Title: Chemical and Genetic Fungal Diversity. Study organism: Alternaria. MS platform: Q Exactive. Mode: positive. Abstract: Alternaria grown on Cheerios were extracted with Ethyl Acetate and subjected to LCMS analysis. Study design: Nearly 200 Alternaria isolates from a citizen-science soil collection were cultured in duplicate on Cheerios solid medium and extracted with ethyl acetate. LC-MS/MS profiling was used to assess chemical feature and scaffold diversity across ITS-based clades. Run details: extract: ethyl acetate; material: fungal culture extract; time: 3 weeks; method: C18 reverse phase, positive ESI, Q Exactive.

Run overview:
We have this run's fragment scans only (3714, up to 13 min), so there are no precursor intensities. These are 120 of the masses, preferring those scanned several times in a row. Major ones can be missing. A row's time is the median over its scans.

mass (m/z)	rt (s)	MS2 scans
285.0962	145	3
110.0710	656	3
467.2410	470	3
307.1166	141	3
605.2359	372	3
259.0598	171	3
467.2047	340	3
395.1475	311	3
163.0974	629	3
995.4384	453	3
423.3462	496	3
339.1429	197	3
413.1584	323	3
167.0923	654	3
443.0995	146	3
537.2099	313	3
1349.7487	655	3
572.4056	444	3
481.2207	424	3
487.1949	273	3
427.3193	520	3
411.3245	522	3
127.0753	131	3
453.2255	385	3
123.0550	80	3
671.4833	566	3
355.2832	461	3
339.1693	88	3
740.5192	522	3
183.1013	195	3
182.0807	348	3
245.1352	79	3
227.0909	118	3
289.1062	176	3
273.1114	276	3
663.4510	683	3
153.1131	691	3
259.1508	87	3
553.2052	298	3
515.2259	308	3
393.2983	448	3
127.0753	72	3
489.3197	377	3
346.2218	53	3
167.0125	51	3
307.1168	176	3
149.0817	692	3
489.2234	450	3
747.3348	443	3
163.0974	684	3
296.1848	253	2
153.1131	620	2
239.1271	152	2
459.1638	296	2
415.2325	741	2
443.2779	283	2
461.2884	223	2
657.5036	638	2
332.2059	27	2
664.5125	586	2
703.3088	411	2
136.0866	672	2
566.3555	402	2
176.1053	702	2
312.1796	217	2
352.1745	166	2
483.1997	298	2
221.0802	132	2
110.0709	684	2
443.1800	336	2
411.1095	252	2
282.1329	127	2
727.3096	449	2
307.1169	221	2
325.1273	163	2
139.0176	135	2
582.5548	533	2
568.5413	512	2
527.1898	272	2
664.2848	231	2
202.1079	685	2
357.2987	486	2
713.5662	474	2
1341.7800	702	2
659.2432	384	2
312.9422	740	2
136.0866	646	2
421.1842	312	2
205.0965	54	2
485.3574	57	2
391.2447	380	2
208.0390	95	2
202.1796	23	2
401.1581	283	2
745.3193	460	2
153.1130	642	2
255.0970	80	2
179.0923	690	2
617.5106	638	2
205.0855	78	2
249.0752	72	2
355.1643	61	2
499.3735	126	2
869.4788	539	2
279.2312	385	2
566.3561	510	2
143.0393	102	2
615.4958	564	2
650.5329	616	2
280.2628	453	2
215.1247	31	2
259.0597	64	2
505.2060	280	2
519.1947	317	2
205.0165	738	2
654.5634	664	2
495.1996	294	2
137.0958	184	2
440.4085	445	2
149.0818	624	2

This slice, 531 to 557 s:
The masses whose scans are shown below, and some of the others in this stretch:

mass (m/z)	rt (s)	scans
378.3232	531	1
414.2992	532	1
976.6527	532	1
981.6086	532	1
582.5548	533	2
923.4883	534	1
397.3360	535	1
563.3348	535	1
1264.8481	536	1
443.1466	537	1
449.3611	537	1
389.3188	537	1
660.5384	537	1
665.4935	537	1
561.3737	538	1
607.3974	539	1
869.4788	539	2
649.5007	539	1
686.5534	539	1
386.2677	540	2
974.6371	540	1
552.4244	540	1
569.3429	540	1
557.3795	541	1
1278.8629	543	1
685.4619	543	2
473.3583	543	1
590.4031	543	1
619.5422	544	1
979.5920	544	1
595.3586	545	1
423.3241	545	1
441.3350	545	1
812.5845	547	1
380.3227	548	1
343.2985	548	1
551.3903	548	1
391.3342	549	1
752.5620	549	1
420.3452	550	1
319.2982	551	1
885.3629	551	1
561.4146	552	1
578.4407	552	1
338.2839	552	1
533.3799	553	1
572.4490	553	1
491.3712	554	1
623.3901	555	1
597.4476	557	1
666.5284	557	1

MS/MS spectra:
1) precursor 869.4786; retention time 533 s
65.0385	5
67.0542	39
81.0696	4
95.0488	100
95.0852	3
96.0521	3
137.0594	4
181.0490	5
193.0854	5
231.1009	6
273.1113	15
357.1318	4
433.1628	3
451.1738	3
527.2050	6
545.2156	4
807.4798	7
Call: Low-mass fragments fit 95.0488 C6H7O+, 67.0542 C5H7+. Formula: undetermined. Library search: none.

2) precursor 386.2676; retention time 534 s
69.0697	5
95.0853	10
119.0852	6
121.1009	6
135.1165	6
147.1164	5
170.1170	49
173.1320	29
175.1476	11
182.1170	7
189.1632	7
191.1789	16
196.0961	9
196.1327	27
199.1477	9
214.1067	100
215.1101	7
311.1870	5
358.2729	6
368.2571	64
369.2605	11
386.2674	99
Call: C24H36NO3+; most likely C24H35NO3 as [M+H]+. No structure assigned.
Peak formulas, by exact mass: 69.0697 C5H9+ | 95.0853 C7H11+ | 119.0852 C9H11+ | 121.1009 C9H13+ | 135.1165 C10H15+ | 147.1164 C11H15+ | 170.1170 C9H16NO2+ | 173.1320 C13H17+ | 175.1476 C13H19+ | 182.1170 C10H16NO2+ | 189.1632 C14H21+ (loss of C10H15NO3) | 191.1789 C14H23+ (loss of C10H13NO3) | 196.0961 C10H14NO3+ (loss of C14H22) | 196.1327 C11H18NO2+ (loss of C13H18O) | 199.1477 C15H19+ (loss of C9H17NO3) | 358.2729 C23H36NO2+ (loss of CO) | 368.2571 C24H34NO2+ (loss of H2O) | 386.2674 C24H36NO3+ (precursor)

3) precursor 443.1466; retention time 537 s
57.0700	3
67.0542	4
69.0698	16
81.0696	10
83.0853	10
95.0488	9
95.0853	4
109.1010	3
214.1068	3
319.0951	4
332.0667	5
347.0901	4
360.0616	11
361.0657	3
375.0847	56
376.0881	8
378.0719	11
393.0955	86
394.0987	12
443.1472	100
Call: Neutral losses: C5H8 to 375.0847. Low-mass fragments fit 95.0488 C6H7O+, 83.0853 C6H11+, 81.0696 C6H9+, 69.0698 C5H9+. Formula: undetermined. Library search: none.

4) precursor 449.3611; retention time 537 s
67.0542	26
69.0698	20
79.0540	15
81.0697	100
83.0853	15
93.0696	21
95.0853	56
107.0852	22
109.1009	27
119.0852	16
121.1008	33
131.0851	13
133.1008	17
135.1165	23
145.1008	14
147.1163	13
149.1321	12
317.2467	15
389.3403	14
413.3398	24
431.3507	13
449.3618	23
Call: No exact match. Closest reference: Panaxatriol, CC1(C)CCCC(C)(C2CCC3(C)C2C(O)CC2C4(C)CCC(O)C(C)(C)C4C(O)CC23C)O1 ([M+H]+ 477.3938), shifted by -28.0313 (-C2H4). So [M+H]+ of C28H48O4. The link is tentative.
Peak formulas, by exact mass: 67.0542 C5H7+ | 69.0698 C5H9+ | 79.0540 C6H7+ | 81.0697 C6H9+ | 83.0853 C6H11+ | 93.0696 C7H9+ | 95.0853 C7H11+ | 107.0852 C8H11+ | 109.1009 C8H13+ | 119.0852 C9H11+ | 121.1008 C9H13+ | 131.0851 C10H11+ | 133.1008 C10H13+ | 135.1165 C10H15+ | 145.1008 C11H13+ | 147.1163 C11H15+ | 149.1321 C11H17+ | 449.3618 C28H49O4+ (precursor)

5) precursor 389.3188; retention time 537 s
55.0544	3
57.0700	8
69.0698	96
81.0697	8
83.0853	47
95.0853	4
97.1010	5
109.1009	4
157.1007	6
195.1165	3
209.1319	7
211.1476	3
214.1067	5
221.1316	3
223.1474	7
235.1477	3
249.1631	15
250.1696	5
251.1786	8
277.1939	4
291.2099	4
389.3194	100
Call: Best ion formula, uncertain: C29H41+.
Peak formulas, by exact mass: 57.0700 C4H9+ | 69.0698 C5H9+ | 81.0697 C6H9+ | 83.0853 C6H11+ | 95.0853 C7H11+ | 97.1010 C7H13+ | 109.1009 C8H13+ | 157.1007 C12H13+ | 209.1319 C16H17+ (loss of C13H24) | 223.1474 C17H19+ (loss of C12H22) | 249.1631 C19H21+ (loss of C10H20) | 251.1786 C19H23+ (loss of C10H18) | 277.1939 C21H25+ (loss of C8H16) | 389.3194 C29H41+ (precursor)

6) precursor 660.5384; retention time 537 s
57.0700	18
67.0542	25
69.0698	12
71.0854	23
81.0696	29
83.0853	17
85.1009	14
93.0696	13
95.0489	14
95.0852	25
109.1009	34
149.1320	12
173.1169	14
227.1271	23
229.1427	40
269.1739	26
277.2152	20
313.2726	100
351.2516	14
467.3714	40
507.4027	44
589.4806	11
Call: Best ion formula, uncertain: C37H74NO8+.
Peak formulas, by exact mass: 57.0700 C4H9+ | 67.0542 C5H7+ | 69.0698 C5H9+ | 71.0854 C5H11+ | 81.0696 C6H9+ | 83.0853 C6H11+ | 85.1009 C6H13+ | 93.0696 C7H9+ | 95.0489 C6H7O+ | 95.0852 C7H11+ | 109.1009 C8H13+ | 149.1320 C11H17+ | 173.1169 C9H17O3+ | 227.1271 C12H19O4+ | 229.1427 C12H21O4+ | 269.1739 C15H25O4+ | 277.2152 C18H29O2+ | 313.2726 C19H37O3+ | 351.2516 C21H35O4+ | 589.4806 C37H65O5+

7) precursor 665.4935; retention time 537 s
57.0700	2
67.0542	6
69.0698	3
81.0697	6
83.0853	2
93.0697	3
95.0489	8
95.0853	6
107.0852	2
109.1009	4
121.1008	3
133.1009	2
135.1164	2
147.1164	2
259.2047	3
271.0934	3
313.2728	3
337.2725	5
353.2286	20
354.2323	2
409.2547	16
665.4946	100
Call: Best ion formula, uncertain: C37H70NaO8+.
Peak formulas, by exact mass: 57.0700 C4H9+ | 67.0542 C5H7+ | 69.0698 C5H9+ | 81.0697 C6H9+ | 83.0853 C6H11+ | 93.0697 C7H9+ | 95.0489 C6H7O+ | 95.0853 C7H11+ | 107.0852 C8H11+ | 109.1009 C8H13+ | 121.1008 C9H13+ | 133.1009 C10H13+ | 135.1164 C10H15+ | 147.1164 C11H15+ | 259.2047 C18H27O+ | 313.2728 C19H37O3+ | 337.2725 C21H37O3+ | 353.2286 C18H34NaO5+ | 409.2547 C21H38NaO6+ | 665.4946 C37H70NaO8+ (precursor)

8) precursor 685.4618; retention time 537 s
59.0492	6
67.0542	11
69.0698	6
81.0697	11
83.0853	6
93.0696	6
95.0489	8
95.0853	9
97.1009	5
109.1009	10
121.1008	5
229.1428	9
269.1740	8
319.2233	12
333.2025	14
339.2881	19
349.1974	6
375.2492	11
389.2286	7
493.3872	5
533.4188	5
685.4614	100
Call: Best ion formula, uncertain: C39H66NaO8+. This ion alone may not settle the call.
Peak formulas, by exact mass: 59.0492 C3H7O+ | 67.0542 C5H7+ | 69.0698 C5H9+ | 81.0697 C6H9+ | 83.0853 C6H11+ | 93.0696 C7H9+ | 95.0489 C6H7O+ | 95.0853 C7H11+ | 97.1009 C7H13+ | 109.1009 C8H13+ | 121.1008 C9H13+ | 229.1428 C12H21O4+ | 269.1740 C15H25O4+ | 319.2233 C18H32NaO3+ | 333.2025 C18H30NaO4+ | 339.2881 C21H39O3+ | 349.1974 C18H30NaO5+ | 375.2492 C21H36NaO4+ | 389.2286 C21H34NaO5+ | 493.3872 C30H53O5+ (loss of C9H13NaO3) | 533.4188 C33H57O5+ (loss of C6H9NaO3) | 685.4614 C39H66NaO8+ (precursor)

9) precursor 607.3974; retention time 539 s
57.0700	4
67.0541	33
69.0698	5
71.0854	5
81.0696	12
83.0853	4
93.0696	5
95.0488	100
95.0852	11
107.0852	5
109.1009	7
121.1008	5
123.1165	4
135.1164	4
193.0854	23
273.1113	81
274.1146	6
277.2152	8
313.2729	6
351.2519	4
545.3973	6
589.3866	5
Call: Best ion formula, uncertain: C38H55O6+.
Peak formulas, by exact mass: 67.0541 C5H7+ | 69.0698 C5H9+ | 71.0854 C5H11+ | 81.0696 C6H9+ | 93.0696 C7H9+ | 95.0488 C6H7O+ | 95.0852 C7H11+ | 107.0852 C8H11+ | 109.1009 C8H13+ | 121.1008 C9H13+ | 193.0854 C11H13O3+ | 273.1113 C16H17O4+ | 277.2152 C18H29O2+ | 313.2729 C19H37O3+ | 351.2519 C21H35O4+ | 545.3973 C37H53O3+ (loss of CH2O3) | 589.3866 C38H53O5+ (loss of H2O)

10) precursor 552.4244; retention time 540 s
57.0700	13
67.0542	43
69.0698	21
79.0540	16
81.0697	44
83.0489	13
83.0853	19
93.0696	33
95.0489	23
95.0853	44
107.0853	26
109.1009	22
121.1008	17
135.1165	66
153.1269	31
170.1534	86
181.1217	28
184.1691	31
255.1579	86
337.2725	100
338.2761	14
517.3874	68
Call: Composition C32H58NO6+; not identified further.
Peak formulas, by exact mass: 57.0700 C4H9+ | 67.0542 C5H7+ | 69.0698 C5H9+ | 79.0540 C6H7+ | 81.0697 C6H9+ | 83.0489 C5H7O+ | 83.0853 C6H11+ | 93.0696 C7H9+ | 95.0489 C6H7O+ | 95.0853 C7H11+ | 107.0853 C8H11+ | 109.1009 C8H13+ | 121.1008 C9H13+ | 135.1165 C10H15+ | 153.1269 C10H17O+ | 170.1534 C10H20NO+ | 181.1217 C11H17O2+ | 184.1691 C11H22NO+ | 255.1579 C14H23O4+ | 337.2725 C21H37O3+ | 517.3874 C32H53O5+ (loss of H2O + NH3)

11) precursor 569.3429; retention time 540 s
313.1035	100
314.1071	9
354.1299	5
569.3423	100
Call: C32H50NaO7+; most likely C32H50O7 as [M+Na]+. No structure assigned.
Peak formulas, by exact mass: 313.1035 C16H18NaO5+ | 569.3423 C32H50NaO7+ (precursor)

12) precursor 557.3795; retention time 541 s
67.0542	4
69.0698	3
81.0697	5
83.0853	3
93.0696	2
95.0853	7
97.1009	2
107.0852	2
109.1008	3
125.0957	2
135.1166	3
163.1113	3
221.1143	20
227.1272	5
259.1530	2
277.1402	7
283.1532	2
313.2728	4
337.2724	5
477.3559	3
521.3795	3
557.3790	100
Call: Best ion formula, uncertain: C32H54NaO6+.
Peak formulas, by exact mass: 67.0542 C5H7+ | 69.0698 C5H9+ | 81.0697 C6H9+ | 83.0853 C6H11+ | 93.0696 C7H9+ | 95.0853 C7H11+ | 97.1009 C7H13+ | 107.0852 C8H11+ | 109.1008 C8H13+ | 125.0957 C8H13O+ | 135.1166 C10H15+ | 163.1113 C11H15O+ | 221.1143 C11H18NaO3+ | 227.1272 C12H19O4+ | 259.1530 C13H23O5+ | 277.1402 C14H22NaO4+ | 283.1532 C15H23O5+ | 313.2728 C19H37O3+ | 337.2724 C21H37O3+ | 477.3559 C29H49O5+ (loss of C3H5NaO) | 557.3790 C32H54NaO6+ (precursor)

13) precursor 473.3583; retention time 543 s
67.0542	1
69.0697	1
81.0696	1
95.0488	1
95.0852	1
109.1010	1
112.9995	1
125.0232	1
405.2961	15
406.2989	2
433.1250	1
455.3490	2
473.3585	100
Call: Best ion formula, uncertain: C28H50NaO4+. This ion alone may not settle the call.
Peak formulas, by exact mass: 67.0542 C5H7+ | 69.0697 C5H9+ | 81.0696 C6H9+ | 95.0488 C6H7O+ | 95.0852 C7H11+ | 125.0232 C6H5O3+ | 405.2961 C23H42NaO4+ (loss of C5H8) | 455.3490 C28H48NaO3+ (loss of H2O) | 473.3585 C28H50NaO4+ (precursor)

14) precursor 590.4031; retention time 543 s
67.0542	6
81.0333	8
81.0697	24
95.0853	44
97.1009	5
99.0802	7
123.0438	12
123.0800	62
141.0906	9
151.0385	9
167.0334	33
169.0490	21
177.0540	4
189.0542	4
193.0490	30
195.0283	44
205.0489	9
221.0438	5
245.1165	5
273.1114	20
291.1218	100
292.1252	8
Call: C34H56NO7+; most likely C34H52O7 as [M+NH4]+. No structure assigned.
Peak formulas, by exact mass: 67.0542 C5H7+ | 81.0333 C5H5O+ | 81.0697 C6H9+ | 95.0853 C7H11+ | 97.1009 C7H13+ | 99.0802 C6H11O+ | 123.0438 C7H7O2+ | 123.0800 C8H11O+ | 141.0906 C8H13O2+ | 151.0385 C8H7O3+ | 167.0334 C8H7O4+ | 169.0490 C8H9O4+ | 177.0540 C10H9O3+ | 193.0490 C10H9O4+ | 195.0283 C9H7O5+ | 205.0489 C11H9O4+ | 221.0438 C11H9O5+ | 245.1165 C15H17O3+ | 273.1114 C16H17O4+ | 291.1218 C16H19O5+

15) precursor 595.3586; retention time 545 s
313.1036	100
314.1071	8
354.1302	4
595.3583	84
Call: Appears at about the same time as scan 14, and the two masses fit one molecule, C34H52O7, as [M+NH4]+ there and [M+Na]+ here. So this ion is probably C34H52NaO7+.
Peak formulas, by exact mass: 313.1036 C16H18NaO5+ | 595.3583 C34H52NaO7+ (precursor)

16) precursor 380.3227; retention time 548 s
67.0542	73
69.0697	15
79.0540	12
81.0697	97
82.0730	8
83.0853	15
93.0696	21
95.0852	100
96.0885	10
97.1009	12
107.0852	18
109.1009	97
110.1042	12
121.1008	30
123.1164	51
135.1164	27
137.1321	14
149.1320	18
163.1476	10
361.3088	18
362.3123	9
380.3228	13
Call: Best ion formula, uncertain: C24H43O3+. The selected precursor is its M+1 isotope peak.

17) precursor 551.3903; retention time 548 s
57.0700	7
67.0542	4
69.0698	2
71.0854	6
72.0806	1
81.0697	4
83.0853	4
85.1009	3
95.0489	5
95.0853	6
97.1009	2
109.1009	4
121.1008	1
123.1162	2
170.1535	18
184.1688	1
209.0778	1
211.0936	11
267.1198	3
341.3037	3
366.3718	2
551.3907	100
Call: Composition C30H56NaO7+; not identified further.
Peak formulas, by exact mass: 57.0700 C4H9+ | 67.0542 C5H7+ | 69.0698 C5H9+ | 71.0854 C5H11+ | 81.0697 C6H9+ | 83.0853 C6H11+ | 85.1009 C6H13+ | 95.0489 C6H7O+ | 95.0853 C7H11+ | 97.1009 C7H13+ | 109.1009 C8H13+ | 121.1008 C9H13+ | 123.1162 C9H15+ | 209.0778 C9H14NaO4+ | 211.0936 C9H16NaO4+ | 267.1198 C12H20NaO5+ | 341.3037 C21H41O3+ | 551.3907 C30H56NaO7+ (precursor)

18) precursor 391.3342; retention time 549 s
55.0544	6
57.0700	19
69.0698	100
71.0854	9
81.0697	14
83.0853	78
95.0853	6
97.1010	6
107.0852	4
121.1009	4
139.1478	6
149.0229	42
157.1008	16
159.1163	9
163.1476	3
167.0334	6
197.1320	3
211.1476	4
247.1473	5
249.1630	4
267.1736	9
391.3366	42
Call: Best ion formula, uncertain: C29H43+.
Candidates for C29H42 [M+H]+, with the chance of each: CCC(C=CC(C)C1CCC2C3=C(CCC21C)C1(C)CC=CC=C1C=C3)C(C)C, p=0.10 | something else, p=0.90
Peak formulas, by exact mass: 55.0544 C4H7+ | 57.0700 C4H9+ | 69.0698 C5H9+ | 71.0854 C5H11+ | 81.0697 C6H9+ | 83.0853 C6H11+ | 95.0853 C7H11+ | 97.1010 C7H13+ | 107.0852 C8H11+ | 139.1478 C10H19+ | 157.1008 C12H13+ | 159.1163 C12H15+ | 211.1476 C16H19+ (loss of C13H24) | 391.3366 C29H43+ (precursor)

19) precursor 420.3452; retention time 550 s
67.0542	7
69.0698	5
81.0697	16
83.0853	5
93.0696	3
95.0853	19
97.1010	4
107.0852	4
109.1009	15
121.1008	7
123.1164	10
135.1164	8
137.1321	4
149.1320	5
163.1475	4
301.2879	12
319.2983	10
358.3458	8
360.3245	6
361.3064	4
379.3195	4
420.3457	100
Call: Composition C26H46NO3+; not identified further.
Peak formulas, by exact mass: 67.0542 C5H7+ | 69.0698 C5H9+ | 81.0697 C6H9+ | 83.0853 C6H11+ | 93.0696 C7H9+ | 95.0853 C7H11+ | 97.1010 C7H13+ | 107.0852 C8H11+ | 109.1009 C8H13+ | 121.1008 C9H13+ | 123.1164 C9H15+ | 135.1164 C10H15+ | 137.1321 C10H17+ | 149.1320 C11H17+ | 163.1475 C12H19+ | 301.2879 C22H37+ (loss of C4H9NO3) | 319.2983 C22H39O+ (loss of C4H7NO2) | 358.3458 C25H44N+ (loss of CH2O3) | 360.3245 C24H42NO+ (loss of C2H4O2) | 379.3195 C24H43O3+ (loss of C2H3N) | 420.3457 C26H46NO3+ (precursor)

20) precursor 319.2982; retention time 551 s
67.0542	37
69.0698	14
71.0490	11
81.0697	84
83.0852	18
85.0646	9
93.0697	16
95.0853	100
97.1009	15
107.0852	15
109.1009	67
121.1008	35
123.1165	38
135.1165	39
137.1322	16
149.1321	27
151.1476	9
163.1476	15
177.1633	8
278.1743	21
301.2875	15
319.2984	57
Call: Composition C22H39O+; not identified further. Likely class: Fatty Acyls.
Peak formulas, by exact mass: 67.0542 C5H7+ | 69.0698 C5H9+ | 71.0490 C4H7O+ | 81.0697 C6H9+ | 83.0852 C6H11+ | 85.0646 C5H9O+ | 93.0697 C7H9+ | 95.0853 C7H11+ | 97.1009 C7H13+ | 107.0852 C8H11+ | 109.1009 C8H13+ | 121.1008 C9H13+ (loss of C13H26O) | 123.1165 C9H15+ (loss of C13H24O) | 135.1165 C10H15+ (loss of C12H24O) | 137.1322 C10H17+ (loss of C12H22O) | 149.1321 C11H17+ (loss of C11H22O) | 151.1476 C11H19+ (loss of C11H20O) | 163.1476 C12H19+ (loss of C10H20O) | 177.1633 C13H21+ (loss of C9H18O) | 301.2875 C22H37+ (loss of H2O) | 319.2984 C22H39O+ (precursor)

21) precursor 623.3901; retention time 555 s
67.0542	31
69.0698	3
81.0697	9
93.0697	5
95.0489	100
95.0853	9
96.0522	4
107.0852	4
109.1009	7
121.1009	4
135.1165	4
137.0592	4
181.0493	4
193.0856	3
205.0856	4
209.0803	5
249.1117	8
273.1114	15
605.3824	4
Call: Best ion formula, uncertain: C38H55O7+.
Peak formulas, by exact mass: 67.0542 C5H7+ | 81.0697 C6H9+ | 93.0697 C7H9+ | 95.0489 C6H7O+ | 95.0853 C7H11+ | 107.0852 C8H11+ | 109.1009 C8H13+ | 121.1009 C9H13+ | 181.0493 C9H9O4+ | 205.0856 C12H13O3+ | 209.0803 C11H13O4+ | 249.1117 C14H17O4+ | 273.1114 C16H17O4+

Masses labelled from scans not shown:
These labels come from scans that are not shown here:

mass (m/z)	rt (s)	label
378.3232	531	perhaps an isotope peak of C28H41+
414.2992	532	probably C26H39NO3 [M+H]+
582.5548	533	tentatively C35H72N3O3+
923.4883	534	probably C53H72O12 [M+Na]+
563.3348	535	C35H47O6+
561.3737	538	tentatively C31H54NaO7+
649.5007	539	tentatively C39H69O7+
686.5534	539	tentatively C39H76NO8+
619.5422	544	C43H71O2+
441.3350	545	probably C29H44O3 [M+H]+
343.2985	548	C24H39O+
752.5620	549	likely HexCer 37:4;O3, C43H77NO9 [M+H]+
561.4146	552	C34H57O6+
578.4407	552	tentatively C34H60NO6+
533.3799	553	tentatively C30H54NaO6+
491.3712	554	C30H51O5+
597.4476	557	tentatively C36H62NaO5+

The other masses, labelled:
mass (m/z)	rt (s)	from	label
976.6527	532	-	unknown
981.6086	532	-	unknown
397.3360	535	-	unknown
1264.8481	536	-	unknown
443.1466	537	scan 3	unknown
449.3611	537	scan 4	probably C28H48O4 [M+H]+
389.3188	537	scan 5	tentatively C29H41+
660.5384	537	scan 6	tentatively C37H74NO8+
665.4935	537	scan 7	tentatively C37H70NaO8+
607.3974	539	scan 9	tentatively C38H55O6+
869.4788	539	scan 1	unknown
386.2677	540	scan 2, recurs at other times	probably C24H35NO3 [M+H]+ (perhaps background, or a peak's tail)
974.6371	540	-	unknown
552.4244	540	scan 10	C32H58NO6+
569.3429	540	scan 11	probably C32H50O7 [M+Na]+
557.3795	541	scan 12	tentatively C32H54NaO6+
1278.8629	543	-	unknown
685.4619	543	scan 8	tentatively C39H66NaO8+
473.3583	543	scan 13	tentatively C28H50NaO4+
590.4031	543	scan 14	probably C34H52O7 [M+NH4]+
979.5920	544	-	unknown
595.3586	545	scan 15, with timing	probably [M+Na]+ of the molecule that gives 590.4031 (C34H52O7)
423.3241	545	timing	probably [M+H-H2O]+ of the molecule that gives 441.3350 (C29H44O3)
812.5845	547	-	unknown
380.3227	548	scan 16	perhaps an isotope peak of C24H43O3+
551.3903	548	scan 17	C30H56NaO7+
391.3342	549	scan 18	tentatively C29H43+
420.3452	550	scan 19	C26H46NO3+
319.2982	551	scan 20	C22H39O+
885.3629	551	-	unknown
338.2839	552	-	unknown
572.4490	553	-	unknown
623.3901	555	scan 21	tentatively C38H55O7+
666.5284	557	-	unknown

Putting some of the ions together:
- At 543 s, 2 masses probably come from one molecule, C34H52O7: 590.4031 [M+NH4]+ and 595.3586 [M+Na]+.
- At 545 s, 2 masses probably come from one molecule, C29H44O3: 441.3350 [M+H]+ and 423.3241 [M+H-H2O]+.